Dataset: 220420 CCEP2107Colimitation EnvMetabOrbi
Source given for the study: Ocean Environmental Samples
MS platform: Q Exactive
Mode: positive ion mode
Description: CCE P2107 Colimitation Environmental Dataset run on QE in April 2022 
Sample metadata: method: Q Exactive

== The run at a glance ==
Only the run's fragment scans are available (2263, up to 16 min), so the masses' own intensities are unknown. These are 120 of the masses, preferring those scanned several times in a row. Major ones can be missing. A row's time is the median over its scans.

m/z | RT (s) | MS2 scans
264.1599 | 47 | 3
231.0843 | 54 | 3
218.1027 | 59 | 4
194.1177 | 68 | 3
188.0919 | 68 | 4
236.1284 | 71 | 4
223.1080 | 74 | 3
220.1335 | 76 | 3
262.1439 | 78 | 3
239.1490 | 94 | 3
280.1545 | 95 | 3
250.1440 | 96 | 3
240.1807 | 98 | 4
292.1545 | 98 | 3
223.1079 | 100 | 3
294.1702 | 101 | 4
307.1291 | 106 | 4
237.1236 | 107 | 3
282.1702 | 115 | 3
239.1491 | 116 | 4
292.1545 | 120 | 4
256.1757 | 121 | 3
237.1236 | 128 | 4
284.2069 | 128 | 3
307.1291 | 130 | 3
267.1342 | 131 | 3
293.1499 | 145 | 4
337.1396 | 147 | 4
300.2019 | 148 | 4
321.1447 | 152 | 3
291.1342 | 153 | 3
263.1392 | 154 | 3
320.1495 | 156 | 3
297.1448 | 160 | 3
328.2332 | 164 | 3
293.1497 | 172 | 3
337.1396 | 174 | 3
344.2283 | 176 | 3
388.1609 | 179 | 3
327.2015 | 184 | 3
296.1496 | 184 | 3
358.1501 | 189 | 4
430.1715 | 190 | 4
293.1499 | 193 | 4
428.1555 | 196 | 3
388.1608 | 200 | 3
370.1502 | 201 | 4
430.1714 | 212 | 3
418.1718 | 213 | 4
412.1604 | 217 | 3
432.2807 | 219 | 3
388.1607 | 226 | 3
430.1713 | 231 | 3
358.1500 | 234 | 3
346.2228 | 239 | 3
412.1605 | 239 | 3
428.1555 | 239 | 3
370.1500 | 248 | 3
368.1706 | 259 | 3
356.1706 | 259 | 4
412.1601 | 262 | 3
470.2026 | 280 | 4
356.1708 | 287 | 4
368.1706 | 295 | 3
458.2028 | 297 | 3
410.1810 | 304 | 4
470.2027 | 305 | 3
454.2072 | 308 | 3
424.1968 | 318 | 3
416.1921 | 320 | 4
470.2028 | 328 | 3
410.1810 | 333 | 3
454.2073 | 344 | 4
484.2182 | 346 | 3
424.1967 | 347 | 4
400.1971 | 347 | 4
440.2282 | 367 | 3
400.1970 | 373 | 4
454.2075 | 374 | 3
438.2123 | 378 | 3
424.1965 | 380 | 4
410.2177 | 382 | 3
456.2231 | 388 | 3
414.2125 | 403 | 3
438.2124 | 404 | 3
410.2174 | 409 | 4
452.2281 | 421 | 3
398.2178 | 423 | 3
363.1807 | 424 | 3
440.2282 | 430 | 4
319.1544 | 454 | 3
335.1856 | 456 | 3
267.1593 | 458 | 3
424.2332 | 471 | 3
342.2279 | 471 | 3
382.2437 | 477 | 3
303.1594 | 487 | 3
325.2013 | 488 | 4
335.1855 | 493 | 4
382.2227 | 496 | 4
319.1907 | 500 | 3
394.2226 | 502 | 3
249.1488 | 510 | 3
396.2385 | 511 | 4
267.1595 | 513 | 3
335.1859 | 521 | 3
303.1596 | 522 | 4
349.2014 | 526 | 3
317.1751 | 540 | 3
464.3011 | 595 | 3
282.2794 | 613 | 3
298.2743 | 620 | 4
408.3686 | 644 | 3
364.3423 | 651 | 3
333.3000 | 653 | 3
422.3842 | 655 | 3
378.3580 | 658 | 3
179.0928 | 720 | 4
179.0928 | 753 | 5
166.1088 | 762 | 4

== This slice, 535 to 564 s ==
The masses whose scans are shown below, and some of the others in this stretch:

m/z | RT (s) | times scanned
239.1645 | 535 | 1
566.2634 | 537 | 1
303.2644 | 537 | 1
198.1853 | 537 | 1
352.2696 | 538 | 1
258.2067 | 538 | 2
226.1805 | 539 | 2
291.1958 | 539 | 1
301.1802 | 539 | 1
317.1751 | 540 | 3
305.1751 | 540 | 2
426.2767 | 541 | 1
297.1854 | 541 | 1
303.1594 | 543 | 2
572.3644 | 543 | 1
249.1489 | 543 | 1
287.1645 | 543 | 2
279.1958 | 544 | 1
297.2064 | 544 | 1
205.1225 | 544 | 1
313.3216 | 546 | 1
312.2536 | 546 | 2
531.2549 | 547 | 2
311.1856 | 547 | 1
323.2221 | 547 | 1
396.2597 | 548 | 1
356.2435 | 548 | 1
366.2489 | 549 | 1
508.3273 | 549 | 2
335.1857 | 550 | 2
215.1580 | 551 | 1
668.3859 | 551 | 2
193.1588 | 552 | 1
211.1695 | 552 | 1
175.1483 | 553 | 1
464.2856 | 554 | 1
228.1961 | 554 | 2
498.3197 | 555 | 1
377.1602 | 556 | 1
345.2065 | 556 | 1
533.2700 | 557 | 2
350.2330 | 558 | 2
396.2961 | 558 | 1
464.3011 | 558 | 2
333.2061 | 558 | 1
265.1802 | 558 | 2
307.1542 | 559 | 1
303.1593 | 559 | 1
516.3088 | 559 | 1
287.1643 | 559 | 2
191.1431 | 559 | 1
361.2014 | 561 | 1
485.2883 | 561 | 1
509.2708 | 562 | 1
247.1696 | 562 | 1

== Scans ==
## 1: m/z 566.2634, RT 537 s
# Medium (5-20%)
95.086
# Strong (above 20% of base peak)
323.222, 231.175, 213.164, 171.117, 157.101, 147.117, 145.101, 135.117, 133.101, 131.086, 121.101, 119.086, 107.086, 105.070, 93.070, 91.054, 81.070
Tentatively the lipid SQMG 16:4 (C25H40O11S, [M+NH4]+).
Peak formulas, by exact mass:
  m/z 323.222 C19H31O4+
  m/z 231.175 C16H23O+
  m/z 213.164 C16H21+
  m/z 171.117 C13H15+
  m/z 157.101 C12H13+
  m/z 147.117 C11H15+
  m/z 145.101 C11H13+
  m/z 135.117 C10H15+
  m/z 133.101 C10H13+
  m/z 131.086 C10H11+
  m/z 121.101 C9H13+
  m/z 119.086 C9H11+
  m/z 107.086 C8H11+
  m/z 105.070 C8H9+
  m/z 95.086 C7H11+
  m/z 93.070 C7H9+
  m/z 91.054 C7H7+
  m/z 81.070 C6H9+

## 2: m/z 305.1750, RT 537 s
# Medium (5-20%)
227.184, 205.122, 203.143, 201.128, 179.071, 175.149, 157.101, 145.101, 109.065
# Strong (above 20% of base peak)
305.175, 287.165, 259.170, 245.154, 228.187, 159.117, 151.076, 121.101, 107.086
Composition C18H25O4+; not identified further.
Peak formulas, by exact mass:
  m/z 305.175 C18H25O4+ precursor
  m/z 287.165 C18H23O3+ loss of H2O
  m/z 259.170 C17H23O2+ loss of CH2O2
  m/z 245.154 C16H21O2+ loss of C2H4O2
  m/z 205.122 C13H17O2+
  m/z 203.143 C14H19O+
  m/z 201.128 C14H17O+
  m/z 179.071 C10H11O3+
  m/z 175.149 C13H19+
  m/z 159.117 C12H15+
  m/z 157.101 C12H13+
  m/z 151.076 C9H11O2+
  m/z 145.101 C11H13+
  m/z 121.101 C9H13+
  m/z 109.065 C7H9O+
  m/z 107.086 C8H11+

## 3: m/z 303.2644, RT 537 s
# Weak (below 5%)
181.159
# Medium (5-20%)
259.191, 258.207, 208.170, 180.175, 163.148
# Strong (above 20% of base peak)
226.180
Tentative composition C16H35N2O3+.
Peak formulas, by exact mass:
  m/z 258.207 C14H28NO3+ loss of C2H7N
  m/z 226.180 C13H24NO2+
  m/z 208.170 C13H22NO+
  m/z 163.148 C12H19+

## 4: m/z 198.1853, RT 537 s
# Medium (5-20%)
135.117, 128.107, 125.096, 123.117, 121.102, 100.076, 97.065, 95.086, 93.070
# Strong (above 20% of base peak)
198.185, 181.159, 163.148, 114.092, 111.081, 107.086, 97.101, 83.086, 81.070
Level 3: related to the [M+H-H2O]+ ion of 3-hydroxylauric acid, CCCCCCCCCC(O)CC(=O)O, with +HN -O (-0.9840 Da). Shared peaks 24, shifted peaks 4. Ion formula C12H24NO+. Reads as O replaced by NH (such as acid to amide).
Peak formulas, by exact mass:
  m/z 198.185 C12H24NO+ precursor
  m/z 181.159 C12H21O+ loss of NH3
  m/z 163.148 C12H19+ loss of H2O + NH3
  m/z 135.117 C10H15+
  m/z 128.107 C7H14NO+ loss of C5H10
  m/z 125.096 C8H13O+ loss of C4H11N
  m/z 123.117 C9H15+ loss of C3H9NO
  m/z 121.102 C9H13+
  m/z 114.092 C6H12NO+ loss of C6H12
  m/z 111.081 C7H11O+ loss of C5H13N
  m/z 107.086 C8H11+
  m/z 100.076 C5H10NO+ loss of C7H14
  m/z 97.101 C7H13+
  m/z 97.065 C6H9O+
  m/z 95.086 C7H11+
  m/z 93.070 C7H9+
  m/z 83.086 C6H11+
  m/z 81.070 C6H9+

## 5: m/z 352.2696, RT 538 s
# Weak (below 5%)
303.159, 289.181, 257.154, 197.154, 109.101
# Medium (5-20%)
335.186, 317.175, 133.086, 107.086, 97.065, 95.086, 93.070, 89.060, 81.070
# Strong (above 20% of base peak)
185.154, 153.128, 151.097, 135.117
Composition C17H38NO6+; not identified further.
Peak formulas, by exact mass:
  m/z 185.154 C11H21O2+
  m/z 153.128 C10H17O+
  m/z 151.097 C6H15O4+
  m/z 135.117 C10H15+
  m/z 133.086 C6H13O3+
  m/z 109.101 C8H13+
  m/z 107.086 C8H11+
  m/z 97.065 C6H9O+
  m/z 95.086 C7H11+
  m/z 93.070 C7H9+
  m/z 89.060 C4H9O2+
  m/z 81.070 C6H9+

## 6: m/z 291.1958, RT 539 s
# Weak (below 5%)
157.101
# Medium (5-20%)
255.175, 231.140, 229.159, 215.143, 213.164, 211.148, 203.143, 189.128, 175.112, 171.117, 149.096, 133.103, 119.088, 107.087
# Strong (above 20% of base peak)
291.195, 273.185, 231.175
C18H27O3+; most likely C18H26O3 as [M+H]+. No structure assigned.
Peak formulas, by exact mass:
  m/z 291.195 C18H27O3+ precursor
  m/z 273.185 C18H25O2+ loss of H2O
  m/z 255.175 C18H23O+ loss of 2 H2O
  m/z 231.175 C16H23O+ loss of C2H4O2
  m/z 229.159 C16H21O+ loss of C2H6O2
  m/z 215.143 C15H19O+ loss of C3H8O2
  m/z 213.164 C16H21+ loss of C2H6O3
  m/z 211.148 C16H19+
  m/z 203.143 C14H19O+ loss of C4H8O2
  m/z 189.128 C13H17O+
  m/z 175.112 C12H15O+
  m/z 171.117 C13H15+
  m/z 157.101 C12H13+
  m/z 149.096 C10H13O+

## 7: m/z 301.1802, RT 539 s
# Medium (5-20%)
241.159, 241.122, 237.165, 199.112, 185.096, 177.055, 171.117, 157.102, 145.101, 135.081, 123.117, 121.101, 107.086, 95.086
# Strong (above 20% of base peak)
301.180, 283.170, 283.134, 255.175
Composition C19H25O3+; not identified further.
Peak formulas, by exact mass:
  m/z 301.180 C19H25O3+ precursor
  m/z 283.170 C19H23O2+ loss of H2O
  m/z 255.175 C18H23O+ loss of CH2O2
  m/z 241.159 C17H21O+ loss of C2H4O2
  m/z 241.122 C16H17O2+ loss of C3H8O
  m/z 237.165 C18H21+ loss of CH2O2 + H2O
  m/z 199.112 C14H15O+
  m/z 185.096 C13H13O+
  m/z 177.055 C10H9O3+
  m/z 171.117 C13H15+
  m/z 157.102 C12H13+
  m/z 145.101 C11H13+
  m/z 135.081 C9H11O+
  m/z 123.117 C9H15+
  m/z 121.101 C9H13+
  m/z 107.086 C8H11+
  m/z 95.086 C7H11+

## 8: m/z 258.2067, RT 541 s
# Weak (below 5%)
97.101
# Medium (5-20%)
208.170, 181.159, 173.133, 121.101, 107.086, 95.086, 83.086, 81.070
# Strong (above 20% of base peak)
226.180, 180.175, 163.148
Composition C14H28NO3+; not identified further.
Peak formulas, by exact mass:
  m/z 226.180 C13H24NO2+ loss of CH4O
  m/z 208.170 C13H22NO+
  m/z 181.159 C12H21O+ loss of C2H7NO2
  m/z 180.175 C12H22N+ loss of C2H6O3
  m/z 173.133 C13H17+
  m/z 163.148 C12H19+
  m/z 121.101 C9H13+
  m/z 107.086 C8H11+
  m/z 97.101 C7H13+
  m/z 95.086 C7H11+
  m/z 83.086 C6H11+
  m/z 81.070 C6H9+

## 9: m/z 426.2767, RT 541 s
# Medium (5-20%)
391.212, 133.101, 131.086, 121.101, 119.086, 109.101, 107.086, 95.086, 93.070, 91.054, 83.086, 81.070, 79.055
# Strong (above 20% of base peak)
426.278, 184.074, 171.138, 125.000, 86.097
Tentative composition C23H41NO4P+.
Peak formulas, by exact mass:
  m/z 426.278 C23H41NO4P+ precursor
  m/z 184.074 C5H15NO4P+
  m/z 133.101 C10H13+
  m/z 131.086 C10H11+
  m/z 125.000 C2H6O4P+
  m/z 121.101 C9H13+
  m/z 119.086 C9H11+
  m/z 109.101 C8H13+
  m/z 107.086 C8H11+
  m/z 95.086 C7H11+
  m/z 93.070 C7H9+
  m/z 91.054 C7H7+
  m/z 86.097 C5H12N+
  m/z 83.086 C6H11+
  m/z 81.070 C6H9+
  m/z 79.055 C6H7+

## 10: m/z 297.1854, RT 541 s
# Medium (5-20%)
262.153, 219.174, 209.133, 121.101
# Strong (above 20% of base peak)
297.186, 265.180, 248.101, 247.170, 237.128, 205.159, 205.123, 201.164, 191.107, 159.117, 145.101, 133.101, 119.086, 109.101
Composition C20H25O2+; not identified further.
Peak formulas, by exact mass:
  m/z 297.186 C20H25O2+ precursor
  m/z 247.170 C16H23O2+ loss of C4H2
  m/z 237.128 C17H17O+ loss of C3H8O
  m/z 209.133 C16H17+ loss of C4H8O2
  m/z 205.159 C14H21O+ loss of C6H4O
  m/z 205.123 C13H17O2+ loss of C7H8
  m/z 201.164 C15H21+ loss of C5H4O2
  m/z 191.107 C12H15O2+
  m/z 159.117 C12H15+
  m/z 145.101 C11H13+
  m/z 133.101 C10H13+
  m/z 121.101 C9H13+
  m/z 119.086 C9H11+
  m/z 109.101 C8H13+

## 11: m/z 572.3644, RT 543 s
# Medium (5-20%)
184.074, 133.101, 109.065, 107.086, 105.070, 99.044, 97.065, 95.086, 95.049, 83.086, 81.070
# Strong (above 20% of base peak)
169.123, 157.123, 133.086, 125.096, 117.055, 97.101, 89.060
C26H54NO12+; most likely C26H50O12 as [M+NH4]+. No structure assigned.
Peak formulas, by exact mass:
  m/z 169.123 C10H17O2+
  m/z 157.123 C9H17O2+
  m/z 133.101 C10H13+
  m/z 133.086 C6H13O3+
  m/z 125.096 C8H13O+
  m/z 117.055 C5H9O3+
  m/z 109.065 C7H9O+
  m/z 107.086 C8H11+
  m/z 105.070 C8H9+
  m/z 99.044 C5H7O2+
  m/z 97.101 C7H13+
  m/z 97.065 C6H9O+
  m/z 95.086 C7H11+
  m/z 95.049 C6H7O+
  m/z 89.060 C4H9O2+
  m/z 83.086 C6H11+
  m/z 81.070 C6H9+

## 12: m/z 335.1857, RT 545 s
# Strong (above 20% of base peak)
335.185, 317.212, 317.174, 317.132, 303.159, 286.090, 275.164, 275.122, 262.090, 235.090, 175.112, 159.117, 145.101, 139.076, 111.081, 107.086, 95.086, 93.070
Tentative composition C19H27O5+.
Peak formulas, by exact mass:
  m/z 335.185 C19H27O5+ precursor
  m/z 317.174 C19H25O4+ loss of H2O
  m/z 303.159 C18H23O4+ loss of CH4O
  m/z 275.164 C17H23O3+ loss of C2H4O2
  m/z 175.112 C12H15O+
  m/z 159.117 C12H15+
  m/z 145.101 C11H13+
  m/z 139.076 C8H11O2+
  m/z 111.081 C7H11O+
  m/z 107.086 C8H11+
  m/z 95.086 C7H11+
  m/z 93.070 C7H9+

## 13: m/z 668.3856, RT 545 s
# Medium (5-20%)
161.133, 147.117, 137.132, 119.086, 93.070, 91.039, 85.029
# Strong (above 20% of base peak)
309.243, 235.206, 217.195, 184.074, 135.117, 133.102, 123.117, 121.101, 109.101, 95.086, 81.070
Tentative composition C31H58NO14+.
Peak formulas, by exact mass:
  m/z 309.243 C19H33O3+
  m/z 235.206 C16H27O+
  m/z 217.195 C16H25+
  m/z 161.133 C12H17+
  m/z 147.117 C11H15+
  m/z 137.132 C10H17+
  m/z 135.117 C10H15+
  m/z 133.102 C10H13+
  m/z 123.117 C9H15+
  m/z 121.101 C9H13+
  m/z 119.086 C9H11+
  m/z 109.101 C8H13+
  m/z 95.086 C7H11+
  m/z 93.070 C7H9+
  m/z 91.039 C3H7O3+
  m/z 85.029 C4H5O2+
  m/z 81.070 C6H9+

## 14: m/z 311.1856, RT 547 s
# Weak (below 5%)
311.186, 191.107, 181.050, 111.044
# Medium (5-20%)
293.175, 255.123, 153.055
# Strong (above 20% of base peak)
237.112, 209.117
Tentative composition C17H27O5+.
Peak formulas, by exact mass:
  m/z 311.186 C17H27O5+ precursor
  m/z 293.175 C17H25O4+ loss of H2O
  m/z 255.123 C13H19O5+ loss of C4H8
  m/z 237.112 C13H17O4+ loss of C4H10O
  m/z 209.117 C12H17O3+
  m/z 191.107 C12H15O2+
  m/z 181.050 C9H9O4+
  m/z 153.055 C8H9O3+
  m/z 111.044 C6H7O2+

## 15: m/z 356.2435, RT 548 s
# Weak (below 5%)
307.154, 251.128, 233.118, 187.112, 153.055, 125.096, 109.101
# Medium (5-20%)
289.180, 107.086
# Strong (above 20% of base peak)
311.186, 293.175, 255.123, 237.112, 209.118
Tentative composition C19H34NO5+.
Peak formulas, by exact mass:
  m/z 311.186 C17H27O5+ loss of C2H7N
  m/z 293.175 C17H25O4+
  m/z 289.180 C18H25O3+
  m/z 255.123 C13H19O5+
  m/z 209.118 C12H17O3+
  m/z 187.112 C13H15O+
  m/z 153.055 C8H9O3+
  m/z 125.096 C8H13O+
  m/z 109.101 C8H13+
  m/z 107.086 C8H11+

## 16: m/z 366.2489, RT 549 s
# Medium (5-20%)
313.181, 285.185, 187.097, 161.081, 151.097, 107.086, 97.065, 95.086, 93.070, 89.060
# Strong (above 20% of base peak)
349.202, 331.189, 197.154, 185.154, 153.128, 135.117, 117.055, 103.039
C17H36NO7+; most likely C17H32O7 as [M+NH4]+. No structure assigned.
Peak formulas, by exact mass:
  m/z 197.154 C12H21O2+
  m/z 187.097 C9H15O4+
  m/z 185.154 C11H21O2+
  m/z 161.081 C7H13O4+
  m/z 153.128 C10H17O+
  m/z 151.097 C6H15O4+
  m/z 135.117 C10H15+
  m/z 117.055 C5H9O3+
  m/z 107.086 C8H11+
  m/z 103.039 C4H7O3+
  m/z 97.065 C6H9O+
  m/z 95.086 C7H11+
  m/z 93.070 C7H9+
  m/z 89.060 C4H9O2+

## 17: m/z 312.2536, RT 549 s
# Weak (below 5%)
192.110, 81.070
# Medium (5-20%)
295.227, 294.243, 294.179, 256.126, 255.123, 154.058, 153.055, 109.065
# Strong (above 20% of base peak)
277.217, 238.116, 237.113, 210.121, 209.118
C18H34NO3+; most likely C18H30O3 as [M+NH4]+. No structure assigned. Some main peaks are unassigned, so the spectrum may be mixed.

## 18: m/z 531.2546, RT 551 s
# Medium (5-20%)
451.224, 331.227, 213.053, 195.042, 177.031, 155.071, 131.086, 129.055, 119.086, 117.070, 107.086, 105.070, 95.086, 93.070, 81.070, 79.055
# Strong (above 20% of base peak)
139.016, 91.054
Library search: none. Candidate ion formulas, none certain: C26H44O7PS+ 0.09. Low-mass fragments fit 155.071 C8H11O3+, 131.086 C10H11+, 129.055 C6H9O3+, 119.086 C9H11+, 117.070 C9H9+, 107.086 C8H11+, 105.070 C8H9+, 95.086 C7H11+, 93.070 C7H9+, 91.054 C7H7+, 81.070 C6H9+, 79.055 C6H7+. Possible markers: 91.054 (benzyl or tropylium).

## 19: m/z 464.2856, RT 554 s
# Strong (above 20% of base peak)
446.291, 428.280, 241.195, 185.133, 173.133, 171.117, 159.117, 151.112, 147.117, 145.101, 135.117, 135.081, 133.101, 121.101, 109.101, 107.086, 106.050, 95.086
Tentative composition C22H42NO9+.
Peak formulas, by exact mass:
  m/z 241.195 C18H25+
  m/z 185.133 C14H17+
  m/z 173.133 C13H17+
  m/z 171.117 C13H15+
  m/z 159.117 C12H15+
  m/z 151.112 C10H15O+
  m/z 147.117 C11H15+
  m/z 145.101 C11H13+
  m/z 135.117 C10H15+
  m/z 135.081 C9H11O+
  m/z 133.101 C10H13+
  m/z 121.101 C9H13+
  m/z 109.101 C8H13+
  m/z 107.086 C8H11+
  m/z 95.086 C7H11+

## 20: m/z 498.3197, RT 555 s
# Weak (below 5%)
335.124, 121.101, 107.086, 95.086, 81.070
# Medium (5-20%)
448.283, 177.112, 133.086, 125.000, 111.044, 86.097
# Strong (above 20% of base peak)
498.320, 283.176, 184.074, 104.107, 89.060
Tentatively the lipid LPC 15:0;O (C23H48NO8P, [M+H]+).
Peak formulas, by exact mass:
  m/z 498.320 C23H49NO8P+ precursor
  m/z 448.283 C22H43NO6P+
  m/z 184.074 C5H15NO4P+
  m/z 177.112 C8H17O4+
  m/z 133.086 C6H13O3+
  m/z 125.000 C2H6O4P+
  m/z 121.101 C9H13+
  m/z 111.044 C6H7O2+
  m/z 107.086 C8H11+
  m/z 104.107 C5H14NO+
  m/z 95.086 C7H11+
  m/z 89.060 C4H9O2+
  m/z 86.097 C5H12N+
  m/z 81.070 C6H9+

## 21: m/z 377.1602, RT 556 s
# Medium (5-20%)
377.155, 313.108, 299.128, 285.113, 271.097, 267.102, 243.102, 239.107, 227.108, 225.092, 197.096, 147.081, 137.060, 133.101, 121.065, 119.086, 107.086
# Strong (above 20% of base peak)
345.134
C20H25O7+; most likely C20H24O7 as [M+H]+. No structure assigned.
Peak formulas, by exact mass:
  m/z 345.134 C19H21O6+ loss of CH4O
  m/z 313.108 C18H17O5+
  m/z 299.128 C18H19O4+ loss of C2H6O3
  m/z 285.113 C17H17O4+ loss of C3H8O3
  m/z 271.097 C16H15O4+
  m/z 267.102 C17H15O3+
  m/z 243.102 C15H15O3+
  m/z 239.107 C16H15O2+
  m/z 227.108 C15H15O2+
  m/z 225.092 C15H13O2+
  m/z 197.096 C14H13O+
  m/z 147.081 C10H11O+
  m/z 137.060 C8H9O2+
  m/z 133.101 C10H13+
  m/z 121.065 C8H9O+
  m/z 119.086 C9H11+
  m/z 107.086 C8H11+

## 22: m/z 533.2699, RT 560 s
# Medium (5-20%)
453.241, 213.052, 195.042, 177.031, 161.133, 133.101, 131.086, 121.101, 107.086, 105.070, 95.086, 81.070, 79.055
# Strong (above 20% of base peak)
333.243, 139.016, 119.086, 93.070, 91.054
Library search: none. No formula scored well. Low-mass fragments fit 161.133 C12H17+, 133.101 C10H13+, 131.086 C10H11+, 121.101 C9H13+, 119.086 C9H11+, 107.086 C8H11+, 105.070 C8H9+, 95.086 C7H11+, 93.070 C7H9+, 91.054 C7H7+, 81.070 C6H9+, 79.055 C6H7+. Possible markers: 91.054 (benzyl or tropylium).

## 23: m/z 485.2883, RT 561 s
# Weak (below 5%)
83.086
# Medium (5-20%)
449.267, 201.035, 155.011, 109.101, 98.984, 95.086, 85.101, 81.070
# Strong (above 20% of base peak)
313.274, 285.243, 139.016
Tentatively the lipid LPG 16:0 (C22H45O9P, [M+H]+).
Peak formulas, by exact mass:
  m/z 449.267 C22H42O7P+ loss of 2 H2O
  m/z 313.274 C19H37O3+
  m/z 285.243 C17H33O3+
  m/z 155.011 C3H8O5P+
  m/z 139.016 C3H8O4P+
  m/z 109.101 C8H13+
  m/z 98.984 H4O4P+
  m/z 95.086 C7H11+
  m/z 85.101 C6H13+
  m/z 83.086 C6H11+
  m/z 81.070 C6H9+

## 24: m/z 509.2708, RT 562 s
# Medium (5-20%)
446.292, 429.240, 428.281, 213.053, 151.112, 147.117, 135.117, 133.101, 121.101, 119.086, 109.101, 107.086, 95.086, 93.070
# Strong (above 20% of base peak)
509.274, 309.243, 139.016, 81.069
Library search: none. No formula scored well. Low-mass fragments fit 151.112 C10H15O+, 147.117 C11H15+, 135.117 C10H15+, 133.101 C10H13+, 121.101 C9H13+, 119.086 C9H11+, 109.101 C8H13+, 107.086 C8H11+, 95.086 C7H11+, 93.070 C7H9+.

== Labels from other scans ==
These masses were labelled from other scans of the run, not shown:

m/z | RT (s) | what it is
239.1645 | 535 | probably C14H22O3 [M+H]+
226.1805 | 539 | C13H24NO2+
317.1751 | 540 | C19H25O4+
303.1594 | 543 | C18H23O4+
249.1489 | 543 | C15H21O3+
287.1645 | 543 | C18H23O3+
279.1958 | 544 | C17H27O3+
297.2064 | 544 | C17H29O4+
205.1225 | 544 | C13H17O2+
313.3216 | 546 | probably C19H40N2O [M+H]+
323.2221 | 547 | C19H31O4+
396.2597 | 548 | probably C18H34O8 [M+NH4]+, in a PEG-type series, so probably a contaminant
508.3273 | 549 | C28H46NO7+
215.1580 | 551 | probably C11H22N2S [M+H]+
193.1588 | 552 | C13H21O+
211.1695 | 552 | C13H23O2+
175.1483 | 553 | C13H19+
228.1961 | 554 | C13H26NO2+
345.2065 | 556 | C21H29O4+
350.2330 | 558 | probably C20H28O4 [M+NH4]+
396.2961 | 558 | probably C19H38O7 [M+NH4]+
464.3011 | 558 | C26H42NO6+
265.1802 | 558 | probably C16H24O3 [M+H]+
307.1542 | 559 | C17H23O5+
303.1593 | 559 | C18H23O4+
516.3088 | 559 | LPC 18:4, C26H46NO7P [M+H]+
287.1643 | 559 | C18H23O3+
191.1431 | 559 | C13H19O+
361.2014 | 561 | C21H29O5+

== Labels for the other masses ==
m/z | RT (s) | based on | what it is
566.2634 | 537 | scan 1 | tentatively SQMG 16:4, C25H40O11S [M+NH4]+
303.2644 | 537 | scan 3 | tentatively C16H35N2O3+
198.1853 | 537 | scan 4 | C12H24NO+
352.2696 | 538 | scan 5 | C17H38NO6+
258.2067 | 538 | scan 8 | C14H28NO3+
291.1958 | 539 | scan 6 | probably C18H26O3 [M+H]+
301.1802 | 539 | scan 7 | C19H25O3+
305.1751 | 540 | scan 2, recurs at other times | C18H25O4+ (perhaps background, or a peak's tail)
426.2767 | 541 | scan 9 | tentatively C23H41NO4P+
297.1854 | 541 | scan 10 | C20H25O2+
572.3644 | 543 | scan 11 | probably C26H50O12 [M+NH4]+, in a PEG-type series, so probably a contaminant
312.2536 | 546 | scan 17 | probably C18H30O3 [M+NH4]+ (the spectrum may be mixed)
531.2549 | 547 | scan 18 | unlabelled
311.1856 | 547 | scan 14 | tentatively C17H27O5+
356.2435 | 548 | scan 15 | tentatively C19H34NO5+
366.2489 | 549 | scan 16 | probably C17H32O7 [M+NH4]+
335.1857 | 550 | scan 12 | tentatively C19H27O5+
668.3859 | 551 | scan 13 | tentatively C31H58NO14+
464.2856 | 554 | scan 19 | tentatively C22H42NO9+
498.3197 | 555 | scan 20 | tentatively LPC 15:0;O, C23H48NO8P [M+H]+
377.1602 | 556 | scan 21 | probably C20H24O7 [M+H]+
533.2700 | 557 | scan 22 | unlabelled
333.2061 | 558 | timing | probably [M+H]+ of the molecule that gives 350.2330 (C20H28O4)
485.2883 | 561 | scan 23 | tentatively LPG 16:0, C22H45O9P [M+H]+
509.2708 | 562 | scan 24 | unlabelled
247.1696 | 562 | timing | probably [M+H-H2O]+ of the molecule that gives 265.1802 (C16H24O3)

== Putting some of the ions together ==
- At 558 s, 2 masses probably come from one molecule, C20H28O4: 350.2330 [M+NH4]+ and 333.2061 [M+H]+.
- At 558 s, 2 masses probably come from one molecule, C16H24O3: 265.1802 [M+H]+ and 247.1696 [M+H-H2O]+.